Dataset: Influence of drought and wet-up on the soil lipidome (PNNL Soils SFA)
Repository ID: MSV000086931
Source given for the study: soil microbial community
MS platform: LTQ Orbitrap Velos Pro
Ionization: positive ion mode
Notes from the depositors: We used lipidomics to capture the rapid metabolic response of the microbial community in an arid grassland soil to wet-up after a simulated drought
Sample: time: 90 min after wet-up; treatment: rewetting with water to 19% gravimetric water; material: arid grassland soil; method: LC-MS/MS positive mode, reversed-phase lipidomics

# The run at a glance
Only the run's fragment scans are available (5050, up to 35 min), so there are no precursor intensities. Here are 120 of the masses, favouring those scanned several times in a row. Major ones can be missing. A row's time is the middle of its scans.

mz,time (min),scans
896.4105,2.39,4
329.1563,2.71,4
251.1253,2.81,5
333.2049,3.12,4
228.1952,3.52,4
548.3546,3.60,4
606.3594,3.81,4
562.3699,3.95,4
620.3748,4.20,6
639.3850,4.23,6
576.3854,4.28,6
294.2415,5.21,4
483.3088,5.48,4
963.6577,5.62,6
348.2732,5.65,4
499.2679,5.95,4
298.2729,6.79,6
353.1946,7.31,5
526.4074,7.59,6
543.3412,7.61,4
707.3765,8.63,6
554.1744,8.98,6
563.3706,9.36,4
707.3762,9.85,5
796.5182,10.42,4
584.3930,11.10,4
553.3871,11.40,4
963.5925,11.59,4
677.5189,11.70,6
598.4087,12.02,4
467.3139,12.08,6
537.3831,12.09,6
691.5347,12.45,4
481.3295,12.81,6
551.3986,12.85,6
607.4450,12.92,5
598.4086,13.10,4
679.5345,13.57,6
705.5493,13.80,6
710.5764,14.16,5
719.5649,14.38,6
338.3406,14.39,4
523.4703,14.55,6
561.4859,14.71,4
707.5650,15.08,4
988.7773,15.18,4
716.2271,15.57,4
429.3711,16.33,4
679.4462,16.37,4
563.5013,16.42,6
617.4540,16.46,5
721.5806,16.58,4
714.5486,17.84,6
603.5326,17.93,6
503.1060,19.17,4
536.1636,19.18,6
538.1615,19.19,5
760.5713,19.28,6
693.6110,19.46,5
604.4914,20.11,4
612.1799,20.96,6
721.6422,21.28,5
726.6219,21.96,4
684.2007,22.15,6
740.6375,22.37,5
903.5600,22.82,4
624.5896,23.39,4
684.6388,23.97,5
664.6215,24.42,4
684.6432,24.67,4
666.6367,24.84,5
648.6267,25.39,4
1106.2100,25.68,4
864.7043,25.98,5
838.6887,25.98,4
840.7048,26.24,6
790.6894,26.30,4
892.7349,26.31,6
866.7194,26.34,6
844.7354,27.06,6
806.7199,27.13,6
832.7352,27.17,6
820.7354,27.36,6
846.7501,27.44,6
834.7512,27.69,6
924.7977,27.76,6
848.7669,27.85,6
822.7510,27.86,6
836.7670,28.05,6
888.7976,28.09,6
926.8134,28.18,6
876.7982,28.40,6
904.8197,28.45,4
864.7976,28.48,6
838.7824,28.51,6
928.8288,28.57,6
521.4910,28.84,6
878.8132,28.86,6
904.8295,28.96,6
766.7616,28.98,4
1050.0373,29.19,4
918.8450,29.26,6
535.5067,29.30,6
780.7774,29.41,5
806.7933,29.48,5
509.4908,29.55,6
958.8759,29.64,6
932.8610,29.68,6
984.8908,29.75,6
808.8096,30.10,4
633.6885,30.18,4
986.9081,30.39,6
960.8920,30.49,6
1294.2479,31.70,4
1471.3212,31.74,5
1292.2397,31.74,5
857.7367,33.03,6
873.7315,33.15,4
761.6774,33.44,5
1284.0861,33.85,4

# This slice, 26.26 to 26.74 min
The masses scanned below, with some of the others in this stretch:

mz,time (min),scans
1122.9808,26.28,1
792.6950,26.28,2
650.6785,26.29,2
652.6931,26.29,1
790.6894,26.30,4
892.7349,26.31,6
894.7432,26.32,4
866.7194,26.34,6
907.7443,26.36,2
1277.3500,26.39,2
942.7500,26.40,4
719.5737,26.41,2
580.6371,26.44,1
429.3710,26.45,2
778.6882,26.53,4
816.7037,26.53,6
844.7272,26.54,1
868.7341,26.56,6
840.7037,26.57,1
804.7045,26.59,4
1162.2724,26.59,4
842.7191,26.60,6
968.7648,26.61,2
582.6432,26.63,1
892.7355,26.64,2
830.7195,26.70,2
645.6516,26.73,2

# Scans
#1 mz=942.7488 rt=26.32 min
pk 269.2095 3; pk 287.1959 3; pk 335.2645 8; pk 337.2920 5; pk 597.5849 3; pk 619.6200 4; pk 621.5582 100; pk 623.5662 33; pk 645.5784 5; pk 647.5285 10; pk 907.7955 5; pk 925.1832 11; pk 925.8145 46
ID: Best ion formula, uncertain: C61H100NO6+. This scan alone may not settle the call.

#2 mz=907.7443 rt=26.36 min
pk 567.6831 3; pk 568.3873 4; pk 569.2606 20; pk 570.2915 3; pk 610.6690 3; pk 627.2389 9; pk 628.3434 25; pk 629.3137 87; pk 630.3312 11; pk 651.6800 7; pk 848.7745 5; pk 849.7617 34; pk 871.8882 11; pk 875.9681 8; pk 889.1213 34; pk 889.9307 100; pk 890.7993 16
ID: Best ion formula, uncertain: C57H99N2O6+. Another ion of the same compound would help confirm this. Some main peaks are unassigned, so the spectrum may be mixed.

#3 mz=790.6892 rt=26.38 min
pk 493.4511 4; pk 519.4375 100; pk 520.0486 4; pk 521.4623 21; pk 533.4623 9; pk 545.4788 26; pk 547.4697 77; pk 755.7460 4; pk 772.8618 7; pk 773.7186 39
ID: Ion formula C49H92NO6+; adduct and structure open. Confidence 1.00. Class: Glycerolipids.
Peak assignments: 547.4697 C35H63O4+; 545.4788 C35H63NO3+•; 519.4375 C33H59O4+

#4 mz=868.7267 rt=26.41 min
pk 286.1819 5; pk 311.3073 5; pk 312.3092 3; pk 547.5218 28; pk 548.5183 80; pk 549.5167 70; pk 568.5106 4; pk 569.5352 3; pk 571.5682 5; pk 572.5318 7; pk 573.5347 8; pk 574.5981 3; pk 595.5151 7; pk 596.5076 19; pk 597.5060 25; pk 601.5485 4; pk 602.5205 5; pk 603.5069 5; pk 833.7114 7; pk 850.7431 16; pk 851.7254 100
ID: Ion formula C55H96NO6+; adduct and structure open. What was isolated is the M+2 isotope of that ion.

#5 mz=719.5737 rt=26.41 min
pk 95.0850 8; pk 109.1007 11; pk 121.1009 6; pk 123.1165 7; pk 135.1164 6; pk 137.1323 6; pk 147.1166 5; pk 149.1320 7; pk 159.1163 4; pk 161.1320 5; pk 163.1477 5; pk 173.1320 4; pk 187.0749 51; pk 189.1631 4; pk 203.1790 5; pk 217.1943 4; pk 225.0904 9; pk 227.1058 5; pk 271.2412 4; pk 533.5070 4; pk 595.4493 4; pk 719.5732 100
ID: C51H75O2+; most likely C51H74O2 as [M+H]+. No structure assigned. Confidence 0.75.
Peak assignments: 719.5732 C51H75O2+ (precursor); 595.4493 C42H59O2+; 533.5070 C39H65+; 271.2412 C20H31+; 227.1058 C15H15O2+; 225.0904 C15H13O2+; 217.1943 C16H25+; 203.1790 C15H23+; 189.1631 C14H21+; 187.0749 C12H11O2+; 173.1320 C13H17+; 163.1477 C12H19+; 161.1320 C12H17+; 159.1163 C12H15+; 149.1320 C11H17+; 147.1166 C11H15+; 137.1323 C10H17+; 135.1164 C10H15+; 123.1165 C9H15+; 121.1009 C9H13+; 109.1007 C8H13+; 95.0850 C7H11+
Ranked candidates for C51H74O2 [M+H]+: CC(C)=CCCC(C)=CCCC(C)=CCCC(C)=CCCC(C)=CCCC(C)=CCCC(C)=CCCC(C)CCC1=C(C)C(=O)c2ccccc2C1=O, p=29%; none of these, p=71%

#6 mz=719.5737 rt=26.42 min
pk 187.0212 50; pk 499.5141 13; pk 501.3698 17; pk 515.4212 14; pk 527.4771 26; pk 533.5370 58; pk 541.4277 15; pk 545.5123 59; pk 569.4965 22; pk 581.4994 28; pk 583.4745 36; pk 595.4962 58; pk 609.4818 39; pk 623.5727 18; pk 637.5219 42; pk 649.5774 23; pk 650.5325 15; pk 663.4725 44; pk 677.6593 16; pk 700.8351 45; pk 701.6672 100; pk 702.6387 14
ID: Ion formula C51H75O2+; adduct and structure open. This scan alone may not settle the call. Some main peaks are unassigned, so the spectrum may be mixed.

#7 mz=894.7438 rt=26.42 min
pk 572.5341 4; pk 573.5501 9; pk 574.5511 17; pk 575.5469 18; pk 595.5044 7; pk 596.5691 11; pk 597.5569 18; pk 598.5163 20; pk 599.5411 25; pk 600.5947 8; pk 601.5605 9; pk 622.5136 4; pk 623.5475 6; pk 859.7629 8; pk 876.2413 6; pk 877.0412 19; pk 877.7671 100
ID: Best ion formula, uncertain: C57H98NO6+. What was isolated is the M+2 isotope of that ion.

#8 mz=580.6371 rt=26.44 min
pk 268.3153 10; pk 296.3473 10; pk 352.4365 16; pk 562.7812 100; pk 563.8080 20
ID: Reads as inorganic or metal-containing ion. This scan alone may not settle the call. Confidence 0.78.

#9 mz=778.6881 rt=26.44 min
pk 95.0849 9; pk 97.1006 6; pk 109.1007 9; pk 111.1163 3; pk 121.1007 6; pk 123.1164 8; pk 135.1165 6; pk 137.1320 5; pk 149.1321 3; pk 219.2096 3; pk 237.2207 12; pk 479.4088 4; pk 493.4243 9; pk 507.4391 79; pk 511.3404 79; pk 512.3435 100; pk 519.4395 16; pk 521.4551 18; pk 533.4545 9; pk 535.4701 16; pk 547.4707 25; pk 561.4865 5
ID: Lipid: TG 45:2 (C48H88O6, [M+NH4]+).
Peak assignments: 561.4865 C36H65O4+; 547.4707 C35H63O4+; 535.4701 C34H63O4+; 533.4545 C34H61O4+; 521.4551 C33H61O4+; 519.4395 C33H59O4+; 507.4391 C32H59O4+; 493.4243 C31H57O4+; 479.4088 C30H55O4+; 237.2207 C16H29O+; 137.1320 C10H17+; 135.1165 C10H15+; 123.1164 C9H15+; 121.1007 C9H13+; 109.1007 C8H13+; 97.1006 C7H13+; 95.0849 C7H11+

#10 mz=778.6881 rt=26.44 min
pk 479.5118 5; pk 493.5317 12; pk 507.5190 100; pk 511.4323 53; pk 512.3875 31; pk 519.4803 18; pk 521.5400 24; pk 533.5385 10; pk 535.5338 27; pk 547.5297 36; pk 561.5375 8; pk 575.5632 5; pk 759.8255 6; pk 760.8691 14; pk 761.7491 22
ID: Ion formula C48H92NO6+; adduct and structure open. This scan alone may not settle the call.

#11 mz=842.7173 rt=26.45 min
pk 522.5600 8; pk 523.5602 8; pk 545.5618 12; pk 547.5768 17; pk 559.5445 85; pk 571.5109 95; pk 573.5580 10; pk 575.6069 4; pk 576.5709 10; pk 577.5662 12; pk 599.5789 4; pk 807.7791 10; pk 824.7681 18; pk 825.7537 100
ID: Best ion formula, uncertain: C53H96NO6+. This scan alone may not settle the call.

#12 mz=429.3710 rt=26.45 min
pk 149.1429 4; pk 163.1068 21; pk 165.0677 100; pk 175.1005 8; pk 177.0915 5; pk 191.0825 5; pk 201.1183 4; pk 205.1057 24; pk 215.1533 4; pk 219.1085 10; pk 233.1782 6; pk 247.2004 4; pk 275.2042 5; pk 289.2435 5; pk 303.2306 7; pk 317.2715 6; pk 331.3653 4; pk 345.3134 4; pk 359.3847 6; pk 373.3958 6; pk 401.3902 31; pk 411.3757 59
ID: Ion formula C29H49O2+; adduct and structure open. This scan alone may not settle the call. Some main peaks are unassigned, so the spectrum may be mixed.

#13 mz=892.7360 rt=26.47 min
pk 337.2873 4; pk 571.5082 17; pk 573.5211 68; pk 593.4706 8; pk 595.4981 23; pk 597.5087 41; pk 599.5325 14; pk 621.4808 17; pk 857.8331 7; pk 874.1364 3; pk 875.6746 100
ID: Best ion formula, uncertain: C57H98NO6+.

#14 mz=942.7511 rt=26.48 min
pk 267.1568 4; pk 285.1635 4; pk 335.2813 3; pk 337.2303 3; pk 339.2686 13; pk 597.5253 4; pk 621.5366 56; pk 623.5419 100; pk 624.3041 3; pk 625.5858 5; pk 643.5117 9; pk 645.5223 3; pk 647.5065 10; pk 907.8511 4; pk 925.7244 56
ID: Best ion formula, uncertain: C61H100NO6+. Confidence 0.79.
Peak assignments: 925.7244 C61H97O6+ (NH3 lost); 623.5419 C45H69N+•; 621.5366 C46H69+; 339.2686 C24H35O+

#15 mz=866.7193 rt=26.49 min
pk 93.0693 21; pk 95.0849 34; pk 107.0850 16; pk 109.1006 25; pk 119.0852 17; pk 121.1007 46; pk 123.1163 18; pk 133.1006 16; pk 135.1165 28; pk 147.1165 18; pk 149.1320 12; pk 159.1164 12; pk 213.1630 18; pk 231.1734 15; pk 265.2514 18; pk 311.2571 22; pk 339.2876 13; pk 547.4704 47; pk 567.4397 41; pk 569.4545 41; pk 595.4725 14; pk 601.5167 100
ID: Lipid: TG 52:7 (C55H92O6, [M+NH4]+).
Peak assignments: 601.5167 C39H69O4+; 595.4725 C39H63O4+; 569.4545 C37H61O4+; 567.4397 C37H59O4+; 547.4704 C35H63O4+; 339.2876 C21H39O3+; 311.2571 C19H35O3+; 265.2514 C18H33O+; 231.1734 C16H23O+; 213.1630 C16H21+; 159.1164 C12H15+; 149.1320 C11H17+; 147.1165 C11H15+; 135.1165 C10H15+; 133.1006 C10H13+; 123.1163 C9H15+; 121.1007 C9H13+; 119.0852 C9H11+; 109.1006 C8H13+; 107.0850 C8H11+; 95.0849 C7H11+; 93.0693 C7H9+

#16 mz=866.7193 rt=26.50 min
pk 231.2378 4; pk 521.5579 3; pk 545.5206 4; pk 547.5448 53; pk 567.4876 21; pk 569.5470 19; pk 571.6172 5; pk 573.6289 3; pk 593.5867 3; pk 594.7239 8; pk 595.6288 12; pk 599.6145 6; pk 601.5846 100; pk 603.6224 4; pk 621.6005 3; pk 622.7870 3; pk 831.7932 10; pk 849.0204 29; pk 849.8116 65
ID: Best ion formula, uncertain: C55H96NO6+.

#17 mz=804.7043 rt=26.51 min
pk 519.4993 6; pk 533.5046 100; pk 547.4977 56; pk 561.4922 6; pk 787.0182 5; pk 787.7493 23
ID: Best ion formula, uncertain: C50H94NO6+. This scan alone may not settle the call.

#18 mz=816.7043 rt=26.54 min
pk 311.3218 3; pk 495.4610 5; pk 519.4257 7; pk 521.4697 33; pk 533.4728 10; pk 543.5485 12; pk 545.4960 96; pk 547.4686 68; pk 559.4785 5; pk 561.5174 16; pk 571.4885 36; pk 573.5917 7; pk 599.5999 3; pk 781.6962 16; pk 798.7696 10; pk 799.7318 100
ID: Best ion formula, uncertain: C51H94NO6+.

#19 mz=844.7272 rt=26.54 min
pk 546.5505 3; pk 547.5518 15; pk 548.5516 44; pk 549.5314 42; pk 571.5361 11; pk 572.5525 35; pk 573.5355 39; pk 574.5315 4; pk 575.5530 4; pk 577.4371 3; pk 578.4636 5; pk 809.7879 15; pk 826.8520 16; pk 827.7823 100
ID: Best ion formula, uncertain: C53H96NO6+. What was isolated is the M+2 isotope of that ion.

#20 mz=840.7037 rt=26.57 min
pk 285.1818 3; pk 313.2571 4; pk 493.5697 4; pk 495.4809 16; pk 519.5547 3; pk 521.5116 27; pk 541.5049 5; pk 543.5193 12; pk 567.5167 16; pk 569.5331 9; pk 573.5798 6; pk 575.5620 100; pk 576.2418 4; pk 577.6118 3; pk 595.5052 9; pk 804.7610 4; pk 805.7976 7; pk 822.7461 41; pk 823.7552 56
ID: Best ion formula, uncertain: C53H94NO6+.

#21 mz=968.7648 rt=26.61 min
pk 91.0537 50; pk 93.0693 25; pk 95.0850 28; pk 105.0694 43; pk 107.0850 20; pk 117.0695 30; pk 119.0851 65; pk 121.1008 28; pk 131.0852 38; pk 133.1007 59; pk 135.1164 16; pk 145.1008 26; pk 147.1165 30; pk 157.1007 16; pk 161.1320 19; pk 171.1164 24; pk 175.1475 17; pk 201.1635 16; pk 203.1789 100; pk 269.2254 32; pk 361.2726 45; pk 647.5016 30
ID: triacylglycerol; TG 60:12; C63H98O6; [M+NH4]+.
Peak assignments: 647.5016 C43H67O4+; 361.2726 C23H37O3+; 269.2254 C20H29+; 203.1789 C15H23+; 201.1635 C15H21+; 175.1475 C13H19+; 171.1164 C13H15+; 161.1320 C12H17+; 157.1007 C12H13+; 147.1165 C11H15+; 145.1008 C11H13+; 135.1164 C10H15+; 133.1007 C10H13+; 131.0852 C10H11+; 121.1008 C9H13+; 119.0851 C9H11+; 117.0695 C9H9+; 107.0850 C8H11+; 105.0694 C8H9+; 95.0850 C7H11+; 93.0693 C7H9+; 91.0537 C7H7+

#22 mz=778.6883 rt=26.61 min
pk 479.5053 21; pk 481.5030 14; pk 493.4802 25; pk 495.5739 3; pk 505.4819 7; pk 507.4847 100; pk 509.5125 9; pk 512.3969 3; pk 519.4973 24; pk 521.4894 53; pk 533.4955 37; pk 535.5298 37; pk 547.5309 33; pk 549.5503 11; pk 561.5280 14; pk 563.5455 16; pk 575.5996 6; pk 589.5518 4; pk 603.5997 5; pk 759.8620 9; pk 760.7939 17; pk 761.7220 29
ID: Best ion formula, uncertain: C48H92NO6+. This scan alone may not settle the call.

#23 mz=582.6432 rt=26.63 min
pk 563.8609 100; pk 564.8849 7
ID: Reads as inorganic or metal-containing ion. This scan alone may not settle the call. Confidence 0.78.

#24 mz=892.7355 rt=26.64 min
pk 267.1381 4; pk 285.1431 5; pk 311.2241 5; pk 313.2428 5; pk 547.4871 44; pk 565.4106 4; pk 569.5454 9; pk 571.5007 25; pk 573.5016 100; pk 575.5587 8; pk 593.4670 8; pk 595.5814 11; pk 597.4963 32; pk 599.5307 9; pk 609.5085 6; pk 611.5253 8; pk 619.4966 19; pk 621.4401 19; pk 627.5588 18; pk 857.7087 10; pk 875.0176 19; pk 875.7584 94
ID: Best ion formula, uncertain: C57H98NO6+. Confidence 0.84.
Peak assignments: 627.5588 C41H73NO3+•; 619.4966 C41H65NO3+•; 609.5085 C37H69O6+; 595.5814 C42H75O+; 573.5016 C41H65O+; 547.4871 C39H63O+; 267.1381 C18H19O2+

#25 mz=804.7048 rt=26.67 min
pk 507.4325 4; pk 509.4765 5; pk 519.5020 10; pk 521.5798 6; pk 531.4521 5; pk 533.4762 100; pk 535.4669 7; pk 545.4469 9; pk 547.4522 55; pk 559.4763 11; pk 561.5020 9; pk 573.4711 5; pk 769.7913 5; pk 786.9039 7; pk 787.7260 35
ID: Best ion formula, uncertain: C50H94NO6+.
Peak assignments: 533.4762 C31H65O6+

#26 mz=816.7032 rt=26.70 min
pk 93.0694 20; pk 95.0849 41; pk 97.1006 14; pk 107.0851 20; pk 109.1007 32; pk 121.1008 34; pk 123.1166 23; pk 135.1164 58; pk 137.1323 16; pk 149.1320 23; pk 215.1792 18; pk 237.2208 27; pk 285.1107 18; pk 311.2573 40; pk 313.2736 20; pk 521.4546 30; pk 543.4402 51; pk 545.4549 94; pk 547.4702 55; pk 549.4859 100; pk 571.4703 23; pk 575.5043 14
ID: [M+NH4]+ of TG 48:4, C51H90O6 (rule-based lipid annotation). Sum composition; the individual chains are not resolved.
Peak assignments: 571.4703 C37H63O4+; 549.4859 C35H65O4+; 547.4702 C35H63O4+; 545.4549 C35H61O4+; 543.4402 C35H59O4+; 521.4546 C33H61O4+; 313.2736 C19H37O3+; 311.2573 C19H35O3+; 285.1107 C17H17O4+; 237.2208 C16H29O+; 215.1792 C16H23+; 149.1320 C11H17+; 137.1323 C10H17+; 135.1164 C10H15+; 123.1166 C9H15+; 121.1008 C9H13+; 109.1007 C8H13+; 107.0851 C8H11+; 97.1006 C7H13+; 95.0849 C7H11+; 93.0694 C7H9+

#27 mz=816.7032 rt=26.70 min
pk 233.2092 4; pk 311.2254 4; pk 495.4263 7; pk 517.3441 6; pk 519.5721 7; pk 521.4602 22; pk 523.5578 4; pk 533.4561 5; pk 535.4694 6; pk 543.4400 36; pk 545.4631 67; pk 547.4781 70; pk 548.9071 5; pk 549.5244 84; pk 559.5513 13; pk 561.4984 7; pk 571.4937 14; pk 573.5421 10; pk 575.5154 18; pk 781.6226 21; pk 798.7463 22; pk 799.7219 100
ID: Best ion formula, uncertain: C51H94NO6+. Confidence 0.79.
Peak assignments: 573.5421 C35H73O5+; 543.4400 C35H59O4+; 535.4694 C34H63O4+; 533.4561 C34H61O4+; 233.2092 C13H29O3+

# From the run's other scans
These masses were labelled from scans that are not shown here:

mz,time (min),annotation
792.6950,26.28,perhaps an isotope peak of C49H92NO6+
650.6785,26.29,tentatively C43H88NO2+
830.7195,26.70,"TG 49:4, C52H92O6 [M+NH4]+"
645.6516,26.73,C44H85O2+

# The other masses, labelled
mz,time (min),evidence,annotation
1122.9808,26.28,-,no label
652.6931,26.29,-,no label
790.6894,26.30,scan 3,C49H92NO6+
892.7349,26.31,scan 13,tentatively C57H98NO6+
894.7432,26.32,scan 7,perhaps an isotope peak of C57H98NO6+
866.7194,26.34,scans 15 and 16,"TG 52:7, C55H92O6 [M+NH4]+"
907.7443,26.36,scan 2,tentatively C57H99N2O6+ (the spectrum may be mixed)
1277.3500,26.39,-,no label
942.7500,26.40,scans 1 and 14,tentatively C61H100NO6+
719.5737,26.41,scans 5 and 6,probably C51H74O2 [M+H]+
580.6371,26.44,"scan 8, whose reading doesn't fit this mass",no label
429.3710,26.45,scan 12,probably C29H49O2+ (the spectrum may be mixed)
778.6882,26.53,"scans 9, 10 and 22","TG 45:2, C48H88O6 [M+NH4]+"
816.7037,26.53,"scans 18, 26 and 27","TG 48:4, C51H90O6 [M+NH4]+"
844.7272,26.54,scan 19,perhaps an isotope peak of C53H96NO6+
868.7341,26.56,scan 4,perhaps an isotope peak of C55H96NO6+
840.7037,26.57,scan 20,tentatively C53H94NO6+
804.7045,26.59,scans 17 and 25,tentatively C50H94NO6+
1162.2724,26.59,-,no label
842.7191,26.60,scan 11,tentatively C53H96NO6+
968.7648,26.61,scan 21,"TG 60:12, C63H98O6 [M+NH4]+"
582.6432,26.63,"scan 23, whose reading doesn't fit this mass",no label
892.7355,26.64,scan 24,tentatively C57H98NO6+